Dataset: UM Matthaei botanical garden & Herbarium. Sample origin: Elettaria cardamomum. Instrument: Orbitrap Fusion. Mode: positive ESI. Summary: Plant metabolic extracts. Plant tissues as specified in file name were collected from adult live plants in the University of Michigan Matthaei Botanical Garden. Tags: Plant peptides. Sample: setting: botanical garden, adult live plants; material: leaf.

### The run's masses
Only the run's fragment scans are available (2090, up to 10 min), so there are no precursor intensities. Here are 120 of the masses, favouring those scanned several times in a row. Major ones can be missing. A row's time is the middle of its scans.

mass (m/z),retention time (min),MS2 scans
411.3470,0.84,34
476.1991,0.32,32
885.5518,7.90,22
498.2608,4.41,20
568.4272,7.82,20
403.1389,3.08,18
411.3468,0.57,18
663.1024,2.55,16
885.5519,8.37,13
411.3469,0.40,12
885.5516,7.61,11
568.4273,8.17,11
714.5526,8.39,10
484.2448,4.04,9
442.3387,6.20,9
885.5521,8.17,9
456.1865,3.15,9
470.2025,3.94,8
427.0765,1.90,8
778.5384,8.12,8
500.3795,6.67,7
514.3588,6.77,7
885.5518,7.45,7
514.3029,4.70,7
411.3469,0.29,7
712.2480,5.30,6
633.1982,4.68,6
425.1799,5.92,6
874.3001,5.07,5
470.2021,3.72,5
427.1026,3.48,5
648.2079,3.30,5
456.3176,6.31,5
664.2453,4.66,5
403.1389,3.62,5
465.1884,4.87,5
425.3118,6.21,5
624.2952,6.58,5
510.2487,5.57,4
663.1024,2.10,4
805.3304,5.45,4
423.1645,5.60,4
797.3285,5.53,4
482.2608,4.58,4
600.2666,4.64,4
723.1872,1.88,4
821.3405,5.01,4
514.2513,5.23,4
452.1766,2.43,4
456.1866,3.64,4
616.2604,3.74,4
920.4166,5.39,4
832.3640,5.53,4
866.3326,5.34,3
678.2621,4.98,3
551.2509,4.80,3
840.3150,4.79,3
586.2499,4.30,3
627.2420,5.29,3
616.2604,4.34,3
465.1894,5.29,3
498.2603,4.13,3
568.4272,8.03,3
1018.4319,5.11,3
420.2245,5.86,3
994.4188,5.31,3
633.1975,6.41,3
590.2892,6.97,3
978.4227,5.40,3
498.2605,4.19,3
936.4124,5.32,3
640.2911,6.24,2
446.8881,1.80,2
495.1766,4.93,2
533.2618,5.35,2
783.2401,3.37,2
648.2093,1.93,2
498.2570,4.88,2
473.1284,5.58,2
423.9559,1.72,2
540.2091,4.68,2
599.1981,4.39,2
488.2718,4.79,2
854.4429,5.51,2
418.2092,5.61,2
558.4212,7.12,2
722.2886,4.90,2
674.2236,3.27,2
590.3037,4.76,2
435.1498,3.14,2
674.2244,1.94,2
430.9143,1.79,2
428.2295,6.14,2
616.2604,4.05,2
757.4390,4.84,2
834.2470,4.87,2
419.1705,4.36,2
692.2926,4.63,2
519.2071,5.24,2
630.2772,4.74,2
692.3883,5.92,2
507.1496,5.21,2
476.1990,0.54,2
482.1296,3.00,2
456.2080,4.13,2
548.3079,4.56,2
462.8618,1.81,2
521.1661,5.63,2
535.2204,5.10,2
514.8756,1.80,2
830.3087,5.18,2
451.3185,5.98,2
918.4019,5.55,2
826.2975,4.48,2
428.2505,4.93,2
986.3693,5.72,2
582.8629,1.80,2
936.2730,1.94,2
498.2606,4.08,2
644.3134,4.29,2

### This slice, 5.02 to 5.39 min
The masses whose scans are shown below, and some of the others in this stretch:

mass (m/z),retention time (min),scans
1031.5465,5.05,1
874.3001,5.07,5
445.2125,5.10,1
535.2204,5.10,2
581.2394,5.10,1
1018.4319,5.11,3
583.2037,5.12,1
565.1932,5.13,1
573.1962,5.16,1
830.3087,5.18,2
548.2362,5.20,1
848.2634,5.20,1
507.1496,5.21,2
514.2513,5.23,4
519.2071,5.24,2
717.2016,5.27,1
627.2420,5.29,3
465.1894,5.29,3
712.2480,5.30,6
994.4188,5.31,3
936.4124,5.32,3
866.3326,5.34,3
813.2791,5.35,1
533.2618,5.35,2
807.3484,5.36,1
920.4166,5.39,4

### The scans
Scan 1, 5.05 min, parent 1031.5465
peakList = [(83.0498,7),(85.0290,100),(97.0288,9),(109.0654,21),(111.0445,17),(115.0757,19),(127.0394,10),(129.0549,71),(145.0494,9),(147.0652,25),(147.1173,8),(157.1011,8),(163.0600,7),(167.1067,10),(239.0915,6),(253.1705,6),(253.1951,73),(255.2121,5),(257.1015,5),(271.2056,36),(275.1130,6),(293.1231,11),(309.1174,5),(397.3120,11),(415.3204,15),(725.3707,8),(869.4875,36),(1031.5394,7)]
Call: Ion formula C51H83O21+; adduct and structure open. Estimated probability 1.00. Likely class: Steroids and steroid derivatives.
Peaks:
m/z 1031.5394 C51H83O21+ precursor
m/z 869.4875 C45H73O16+ loss of C6H10O5
m/z 415.3204 C27H43O3+
m/z 397.3120 C27H41O2+
m/z 309.1174 C12H21O9+
m/z 293.1231 C12H21O8+
m/z 275.1130 C12H19O7+
m/z 271.2056 C19H27O+
m/z 257.1015 C12H17O6+
m/z 255.2121 C19H27+
m/z 253.1951 C19H25+
m/z 239.0915 C12H15O5+
m/z 167.1067 C10H15O2+
m/z 163.0600 C6H11O5+
m/z 157.1011 C12H13+
m/z 147.1173 C11H15+
m/z 147.0652 C6H11O4+
m/z 145.0494 C6H9O4+
m/z 129.0549 C6H9O3+
m/z 127.0394 C6H7O3+
m/z 115.0757 C6H11O2+
m/z 111.0445 C6H7O2+
m/z 109.0654 C7H9O+
m/z 97.0288 C5H5O2+
m/z 85.0290 C4H5O2+
m/z 83.0498 C5H7O+
Structure candidates, most likely first:
Protodioscin, CC(CCC1(O)OC2CC3C4CC=C5CC(OC6OC(CO)C(OC7OC(C)C(O)C(O)C7O)C(O)C6OC6OC(C)C(O)C(O)C6O)CCC5(C)C4CCC3(C)C2C1C)COC1OC(CO)C(O)C(O)C1O as [M+H-H2O]+: 0.29
Pseudoprotodioscin, CC1=C(CCC(C)COC2OC(CO)C(O)C(O)C2O)OC2CC3C4CC=C5CC(OC6OC(CO)C(OC7OC(C)C(O)C(O)C7O)C(O)C6OC6OC(C)C(O)C(O)C6O)CCC5(C)C4CCC3(C)C12 as [M+H]+: 0.06
CC(CCC1(O)OC2CC3C4CC=C5CC(OC6OC(CO)C(O)C(OC7OC(C)C(O)C(O)C7O)C6OC6OC(C)C(O)C(O)C6O)CCC5(C)C4CCC3(C)C2C1C)COC1OC(CO)C(O)C(O)C1O as [M+H-H2O]+: 0.04
not listed: 0.61

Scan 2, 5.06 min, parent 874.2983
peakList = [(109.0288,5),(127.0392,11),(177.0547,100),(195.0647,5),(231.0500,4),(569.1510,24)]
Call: Ion C38H52NO22+, likely [M+NH4]+ of C38H48O22; structure open. Estimated probability 0.90. Likely class: Organooxygen compounds.
Peaks:
m/z 569.1510 C25H29O15+
m/z 231.0500 C9H11O7+
m/z 195.0647 C10H11O4+
m/z 177.0547 C10H9O3+
m/z 127.0392 C6H7O3+
m/z 109.0288 C6H5O2+

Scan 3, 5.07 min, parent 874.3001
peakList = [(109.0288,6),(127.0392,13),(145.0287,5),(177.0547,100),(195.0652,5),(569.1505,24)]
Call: Ion C38H52NO22+, likely [M+NH4]+ of C38H48O22; structure open. Estimated probability 0.90. Likely class: Organooxygen compounds.
Peaks:
m/z 569.1505 C25H29O15+
m/z 195.0652 C10H11O4+
m/z 177.0547 C10H9O3+
m/z 145.0287 C9H5O2+
m/z 127.0392 C6H7O3+
m/z 109.0288 C6H5O2+

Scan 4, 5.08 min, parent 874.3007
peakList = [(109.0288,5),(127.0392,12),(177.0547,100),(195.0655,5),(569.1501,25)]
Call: Ion C38H52NO22+, likely [M+NH4]+ of C38H48O22; structure open. Estimated probability 0.90. Likely class: Organooxygen compounds.
Peaks:
m/z 569.1501 C25H29O15+
m/z 195.0655 C10H11O4+
m/z 177.0547 C10H9O3+
m/z 127.0392 C6H7O3+
m/z 109.0288 C6H5O2+

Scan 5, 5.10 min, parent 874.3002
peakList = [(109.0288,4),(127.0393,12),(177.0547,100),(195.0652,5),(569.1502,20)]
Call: Ion C38H52NO22+, likely [M+NH4]+ of C38H48O22; structure open. Estimated probability 0.90. Likely class: Organooxygen compounds.
Peaks:
m/z 569.1502 C25H29O15+
m/z 195.0652 C10H11O4+
m/z 177.0547 C10H9O3+
m/z 127.0393 C6H7O3+
m/z 109.0288 C6H5O2+

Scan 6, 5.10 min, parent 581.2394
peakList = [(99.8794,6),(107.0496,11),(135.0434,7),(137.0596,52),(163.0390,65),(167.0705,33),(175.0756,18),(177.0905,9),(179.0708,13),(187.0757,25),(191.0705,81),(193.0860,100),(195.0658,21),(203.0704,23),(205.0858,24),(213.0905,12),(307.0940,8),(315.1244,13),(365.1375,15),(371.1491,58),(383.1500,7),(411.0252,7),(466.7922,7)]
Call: Ion formula C32H37O10+; adduct and structure open. Estimated probability 0.94.
Peaks:
m/z 383.1500 C22H23O6+ loss of C10H14O4
m/z 371.1491 C21H23O6+
m/z 365.1375 C22H21O5+
m/z 315.1244 C18H19O5+
m/z 213.0905 C14H13O2+
m/z 205.0858 C12H13O3+
m/z 203.0704 C12H11O3+
m/z 195.0658 C10H11O4+
m/z 193.0860 C11H13O3+
m/z 191.0705 C11H11O3+
m/z 187.0757 C12H11O2+
m/z 179.0708 C10H11O3+
m/z 177.0905 C11H13O2+
m/z 175.0756 C11H11O2+
m/z 167.0705 C9H11O3+
m/z 163.0390 C9H7O3+
m/z 137.0596 C8H9O2+
m/z 135.0434 C8H7O2+
m/z 107.0496 C7H7O+

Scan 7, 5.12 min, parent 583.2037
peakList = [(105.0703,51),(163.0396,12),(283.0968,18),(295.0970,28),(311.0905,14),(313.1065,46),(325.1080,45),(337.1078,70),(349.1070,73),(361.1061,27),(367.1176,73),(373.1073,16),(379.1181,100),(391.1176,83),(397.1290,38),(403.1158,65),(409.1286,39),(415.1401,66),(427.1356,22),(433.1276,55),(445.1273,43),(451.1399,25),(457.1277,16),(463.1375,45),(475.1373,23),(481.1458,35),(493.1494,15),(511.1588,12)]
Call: Likely O=C(CCc1ccccc1)c1c(O)c(C2OC(CO)C(O)C(O)C2O)c(O)c(C2OC(CO)C(O)C(O)C2O)c1O (C27H34O14, [M+H]+). Much of the strong signal is not assigned to this ion.

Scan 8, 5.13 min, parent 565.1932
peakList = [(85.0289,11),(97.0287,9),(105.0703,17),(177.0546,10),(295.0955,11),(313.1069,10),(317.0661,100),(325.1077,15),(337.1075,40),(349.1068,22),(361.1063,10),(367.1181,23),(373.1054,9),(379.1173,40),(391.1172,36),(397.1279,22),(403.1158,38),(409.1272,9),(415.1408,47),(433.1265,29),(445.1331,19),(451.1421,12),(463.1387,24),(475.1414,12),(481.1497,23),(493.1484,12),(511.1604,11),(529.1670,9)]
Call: Comes out with scan 7, and together they fit one molecule, C27H34O14, as [M+H]+ there and [M+H-H2O]+ here. So this ion is probably C27H33O13+.
Peaks:
m/z 511.1604 C27H27O10+ loss of 3 H2O
m/z 493.1484 C27H25O9+
m/z 481.1497 C26H25O9+
m/z 475.1414 C27H23O8+
m/z 463.1387 C26H23O8+
m/z 445.1331 C19H25O12+ loss of C8H8O
m/z 433.1265 C25H21O7+
m/z 415.1408 C22H23O8+ loss of C5H10O5
m/z 397.1279 C22H21O7+ loss of C5H12O6
m/z 367.1181 C21H19O6+ loss of C6H14O7
m/z 337.1075 C20H17O5+
m/z 325.1077 C19H17O5+
m/z 317.0661 C16H13O7+
m/z 313.1069 C18H17O5+
m/z 295.0955 C18H15O4+
m/z 177.0546 C10H9O3+
m/z 105.0703 C8H9+
m/z 97.0287 C5H5O2+
m/z 85.0289 C4H5O2+

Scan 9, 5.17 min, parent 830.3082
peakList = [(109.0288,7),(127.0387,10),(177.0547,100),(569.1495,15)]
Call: Ion C37H52NO20+, likely [M+NH4]+ of C37H48O20; structure open. Estimated probability 0.86.
Peaks:
m/z 569.1495 C25H29O15+
m/z 177.0547 C10H9O3+
m/z 127.0387 C6H7O3+
m/z 109.0288 C6H5O2+

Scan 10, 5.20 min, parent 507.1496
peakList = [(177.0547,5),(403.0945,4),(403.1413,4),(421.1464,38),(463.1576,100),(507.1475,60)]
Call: Ion C22H28NaO12+, likely [M+Na]+ of C22H28O12; structure open. Estimated probability 0.99. Likely class: Cinnamic acids and derivatives.
Peaks:
m/z 507.1475 C22H28NaO12+ precursor
m/z 463.1576 C21H28NaO10+ loss of CO2
m/z 421.1464 C19H26NaO9+ loss of C3H2O3
m/z 403.1413 C21H23O8+
m/z 177.0547 C10H9O3+

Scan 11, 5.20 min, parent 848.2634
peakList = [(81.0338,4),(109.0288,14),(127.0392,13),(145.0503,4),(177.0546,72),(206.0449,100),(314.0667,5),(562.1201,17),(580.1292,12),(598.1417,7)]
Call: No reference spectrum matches. No confident formula. Low-mass fragments fit 127.0392 C6H7O3+, 109.0288 C6H5O2+.

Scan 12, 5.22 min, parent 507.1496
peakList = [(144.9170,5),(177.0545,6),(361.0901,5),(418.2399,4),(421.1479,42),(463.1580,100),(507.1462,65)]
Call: Ion C22H28NaO12+, likely [M+Na]+ of C22H28O12; structure open. Estimated probability 0.98. Likely class: Cinnamic acids and derivatives.
Peaks:
m/z 507.1462 C22H28NaO12+ precursor
m/z 463.1580 C21H28NaO10+ loss of CO2
m/z 421.1479 C19H26NaO9+ loss of C3H2O3
m/z 361.0901 C16H18NaO8+ loss of C6H10O4
m/z 177.0545 C10H9O3+

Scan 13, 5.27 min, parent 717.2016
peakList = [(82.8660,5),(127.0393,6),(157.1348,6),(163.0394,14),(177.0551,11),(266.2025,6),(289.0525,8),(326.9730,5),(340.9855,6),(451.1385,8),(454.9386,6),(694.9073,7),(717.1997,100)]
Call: [M+Na]+ of C32H38O17; a weak lead is Securoside A, COc1cc(C=CC(=O)OCC2OC(OC3(CO)OC(CO)C(O)C3OC(=O)C=Cc3ccc(O)c(OC)c3)C(O)C(O)C2O)ccc1O or something close to it. Another ion of the same compound would help confirm this. Estimated probability 0.51.
Peaks:
m/z 717.1997 C32H38NaO17+ precursor
m/z 289.0525 C9H14NaO9+
m/z 266.2025 C20H26+•
m/z 177.0551 C10H9O3+
m/z 163.0394 C9H7O3+
m/z 127.0393 C6H7O3+

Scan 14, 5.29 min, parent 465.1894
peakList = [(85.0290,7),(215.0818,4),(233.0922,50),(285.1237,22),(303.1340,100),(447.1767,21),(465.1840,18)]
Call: Ion C22H29N2O9+, likely [M+H]+ of C22H28N2O9; structure open. Estimated probability 0.89.
Peaks:
m/z 465.1840 C22H29N2O9+ precursor
m/z 447.1767 C22H27N2O8+ loss of H2O
m/z 303.1340 C16H19N2O4+ loss of C6H10O5
m/z 285.1237 C16H17N2O3+ loss of C6H12O6
m/z 233.0922 C12H13N2O3+
m/z 215.0818 C12H11N2O2+
m/z 85.0290 C4H5O2+

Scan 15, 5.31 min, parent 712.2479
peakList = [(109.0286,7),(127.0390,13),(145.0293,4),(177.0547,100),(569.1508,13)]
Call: Appears at about the same time as scan 13, and together they fit one molecule, C32H38O17, as [M+Na]+ there and [M+NH4]+ here. [M+NH4]+ of C32H38O17; a weak lead is Securoside A, COc1cc(C=CC(=O)OCC2OC(OC3(CO)OC(CO)C(O)C3OC(=O)C=Cc3ccc(O)c(OC)c3)C(O)C(O)C2O)ccc1O or something close to it. Estimated probability 0.52. Likely class: Cinnamic acids and derivatives.
Peaks:
m/z 569.1508 C25H29O15+ loss of C7H13NO2
m/z 177.0547 C10H9O3+
m/z 145.0293 C9H5O2+
m/z 127.0390 C6H7O3+
m/z 109.0286 C6H5O2+

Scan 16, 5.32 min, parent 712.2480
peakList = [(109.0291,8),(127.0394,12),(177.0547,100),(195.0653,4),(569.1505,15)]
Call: Elutes with scan 13, and the two masses fit one molecule, C32H38O17, as [M+Na]+ there and [M+NH4]+ here. [M+NH4]+ of C32H38O17; a weak lead is Securoside A, COc1cc(C=CC(=O)OCC2OC(OC3(CO)OC(CO)C(O)C3OC(=O)C=Cc3ccc(O)c(OC)c3)C(O)C(O)C2O)ccc1O or something close to it. Estimated probability 0.52. Likely class: Cinnamic acids and derivatives.
Peaks:
m/z 569.1505 C25H29O15+ loss of C7H13NO2
m/z 195.0653 C10H11O4+
m/z 177.0547 C10H9O3+
m/z 127.0394 C6H7O3+
m/z 109.0291 C6H5O2+

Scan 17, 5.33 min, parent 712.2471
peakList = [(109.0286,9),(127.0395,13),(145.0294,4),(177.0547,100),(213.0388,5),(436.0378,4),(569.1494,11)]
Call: Appears at about the same time as scan 13, and the two masses fit one molecule, C32H38O17, as [M+Na]+ there and [M+NH4]+ here. [M+NH4]+ of C32H38O17; a weak lead is Securoside A, COc1cc(C=CC(=O)OCC2OC(OC3(CO)OC(CO)C(O)C3OC(=O)C=Cc3ccc(O)c(OC)c3)C(O)C(O)C2O)ccc1O or something close to it. Estimated probability 0.51. Likely class: Cinnamic acids and derivatives.
Peaks:
m/z 569.1494 C25H29O15+ loss of C7H13NO2
m/z 436.0378 C14H14NO15+
m/z 213.0388 C9H9O6+
m/z 177.0547 C10H9O3+
m/z 145.0294 C9H5O2+
m/z 127.0395 C6H7O3+
m/z 109.0286 C6H5O2+

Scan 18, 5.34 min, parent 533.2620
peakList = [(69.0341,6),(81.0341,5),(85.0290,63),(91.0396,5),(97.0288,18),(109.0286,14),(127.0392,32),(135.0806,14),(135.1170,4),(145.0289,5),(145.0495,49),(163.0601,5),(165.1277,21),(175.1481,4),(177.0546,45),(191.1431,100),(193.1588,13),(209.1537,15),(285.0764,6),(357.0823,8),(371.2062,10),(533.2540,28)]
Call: Ion formula C25H41O12+; adduct and structure open. Estimated probability 0.98.
Peaks:
m/z 533.2540 C25H41O12+ precursor
m/z 371.2062 C19H31O7+ loss of C6H10O5
m/z 285.0764 C16H13O5+
m/z 209.1537 C13H21O2+
m/z 193.1588 C13H21O+
m/z 191.1431 C13H19O+
m/z 177.0546 C10H9O3+
m/z 175.1481 C13H19+
m/z 165.1277 C11H17O+
m/z 163.0601 C6H11O5+
m/z 145.0495 C6H9O4+
m/z 145.0289 C9H5O2+
m/z 135.1170 C10H15+
m/z 135.0806 C9H11O+
m/z 127.0392 C6H7O3+
m/z 109.0286 C6H5O2+
m/z 97.0288 C5H5O2+
m/z 91.0396 C3H7O3+
m/z 85.0290 C4H5O2+
m/z 81.0341 C5H5O+
m/z 69.0341 C4H5O+

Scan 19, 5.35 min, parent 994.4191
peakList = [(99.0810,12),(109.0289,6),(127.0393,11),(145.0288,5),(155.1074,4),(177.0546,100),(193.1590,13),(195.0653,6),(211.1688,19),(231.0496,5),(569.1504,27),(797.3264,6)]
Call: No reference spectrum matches. No confident formula. Low-mass fragments fit 127.0393 C6H7O3+, 109.0289 C6H5O2+, 99.0810 C6H11O+.

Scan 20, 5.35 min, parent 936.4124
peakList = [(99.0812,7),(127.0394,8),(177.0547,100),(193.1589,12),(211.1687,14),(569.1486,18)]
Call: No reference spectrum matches. No confident formula. Low-mass fragments fit 127.0394 C6H7O3+, 99.0812 C6H11O+.

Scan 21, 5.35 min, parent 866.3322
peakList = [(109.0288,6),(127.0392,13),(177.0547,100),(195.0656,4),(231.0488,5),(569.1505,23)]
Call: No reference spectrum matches. No confident formula. Low-mass fragments fit 127.0392 C6H7O3+, 109.0288 C6H5O2+.

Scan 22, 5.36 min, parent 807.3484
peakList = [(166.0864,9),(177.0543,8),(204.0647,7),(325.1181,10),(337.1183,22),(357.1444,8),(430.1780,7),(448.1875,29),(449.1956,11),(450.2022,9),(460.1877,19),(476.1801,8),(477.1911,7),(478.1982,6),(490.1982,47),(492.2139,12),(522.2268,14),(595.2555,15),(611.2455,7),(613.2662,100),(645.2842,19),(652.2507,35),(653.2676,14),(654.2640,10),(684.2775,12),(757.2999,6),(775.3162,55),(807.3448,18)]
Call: Ion C41H51N4O13+, likely [M+H]+ of C41H50N4O13; structure open. Estimated probability 0.98.
Peaks:
m/z 807.3448 C41H51N4O13+ precursor
m/z 775.3162 C40H47N4O12+ loss of CH4O
m/z 654.2640 C33H40N3O11+ loss of C8H11NO2
m/z 653.2676 C29H41N4O13+ loss of C12H10
m/z 652.2507 C33H38N3O11+ loss of C8H13NO2
m/z 522.2268 C33H32NO5+
m/z 492.2139 C27H30N3O6+
m/z 490.1982 C27H28N3O6+
m/z 478.1982 C26H28N3O6+
m/z 476.1801 C26H26N3O6+
m/z 460.1877 C26H26N3O5+
m/z 450.2022 C25H28N3O5+
m/z 448.1875 C25H26N3O5+
m/z 357.1444 C19H21N2O5+
m/z 337.1183 C19H17N2O4+
m/z 325.1181 C18H17N2O4+
m/z 177.0543 C10H9O3+
m/z 166.0864 C9H12NO2+
Structure candidates for C41H50N4O13 [M+H]+, most likely first:
C=CC1=C(C)C(Cc2[nH]c(C3c4[nH]c(Cc5[nH]c(C=O)c(C)c5CCOC5OC(CO)C(O)C(O)C5O)c(C)c4C(=O)C3C(=O)OC)c(CCC(=O)O)c2C)NC1=O: 0.48
not listed: 0.52

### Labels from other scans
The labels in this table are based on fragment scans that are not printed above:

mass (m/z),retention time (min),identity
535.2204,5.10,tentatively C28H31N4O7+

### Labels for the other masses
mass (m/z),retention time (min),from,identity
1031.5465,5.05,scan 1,C51H83O21+
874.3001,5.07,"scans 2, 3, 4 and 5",probably C38H48O22 [M+NH4]+
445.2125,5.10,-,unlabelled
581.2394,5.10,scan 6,C32H37O10+
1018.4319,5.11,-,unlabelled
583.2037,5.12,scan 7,"likely O=C(CCc1ccccc1)c1c(O)c(C2OC(CO)C(O)C(O)C2O)c(O)c(C2OC(CO)C(O)C(O)C2O)c1O, C27H34O14 [M+H]+ (the spectrum may be mixed)"
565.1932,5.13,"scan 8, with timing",probably [M+H-H2O]+ of the molecule that gives 583.2037 (C27H34O14)
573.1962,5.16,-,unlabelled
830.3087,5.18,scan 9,probably C37H48O20 [M+NH4]+
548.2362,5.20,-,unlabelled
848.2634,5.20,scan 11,unlabelled
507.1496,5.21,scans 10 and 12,probably C22H28O12 [M+Na]+
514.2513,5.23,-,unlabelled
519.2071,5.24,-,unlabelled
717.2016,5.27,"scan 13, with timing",probably [M+Na]+ of the molecule that gives 712.2480 (tentatively Securoside A or an isomer)
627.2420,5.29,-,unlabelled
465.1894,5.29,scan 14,probably C22H28N2O9 [M+H]+
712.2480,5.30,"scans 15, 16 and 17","tentatively Securoside A or an isomer, C32H38O17 [M+NH4]+"
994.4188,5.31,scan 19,unlabelled
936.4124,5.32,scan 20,unlabelled
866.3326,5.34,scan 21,unlabelled
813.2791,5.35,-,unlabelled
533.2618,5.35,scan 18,C25H41O12+
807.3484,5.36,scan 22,probably C41H50N4O13 [M+H]+
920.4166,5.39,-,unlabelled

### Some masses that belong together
- At 5.12 min, 2 masses probably come from one molecule, likely O=C(CCc1ccccc1)c1c(O)c(C2OC(CO)C(O)C(O)C2O)c(O)c(C2OC(CO)C(O)C(O)C2O)c1O (C27H34O14): 583.2037 [M+H]+ and 565.1932 [M+H-H2O]+.
- At 5.30 min, 2 masses probably come from one molecule, tentatively Securoside A or an isomer (C32H38O17): 712.2480 [M+NH4]+ and 717.2016 [M+Na]+.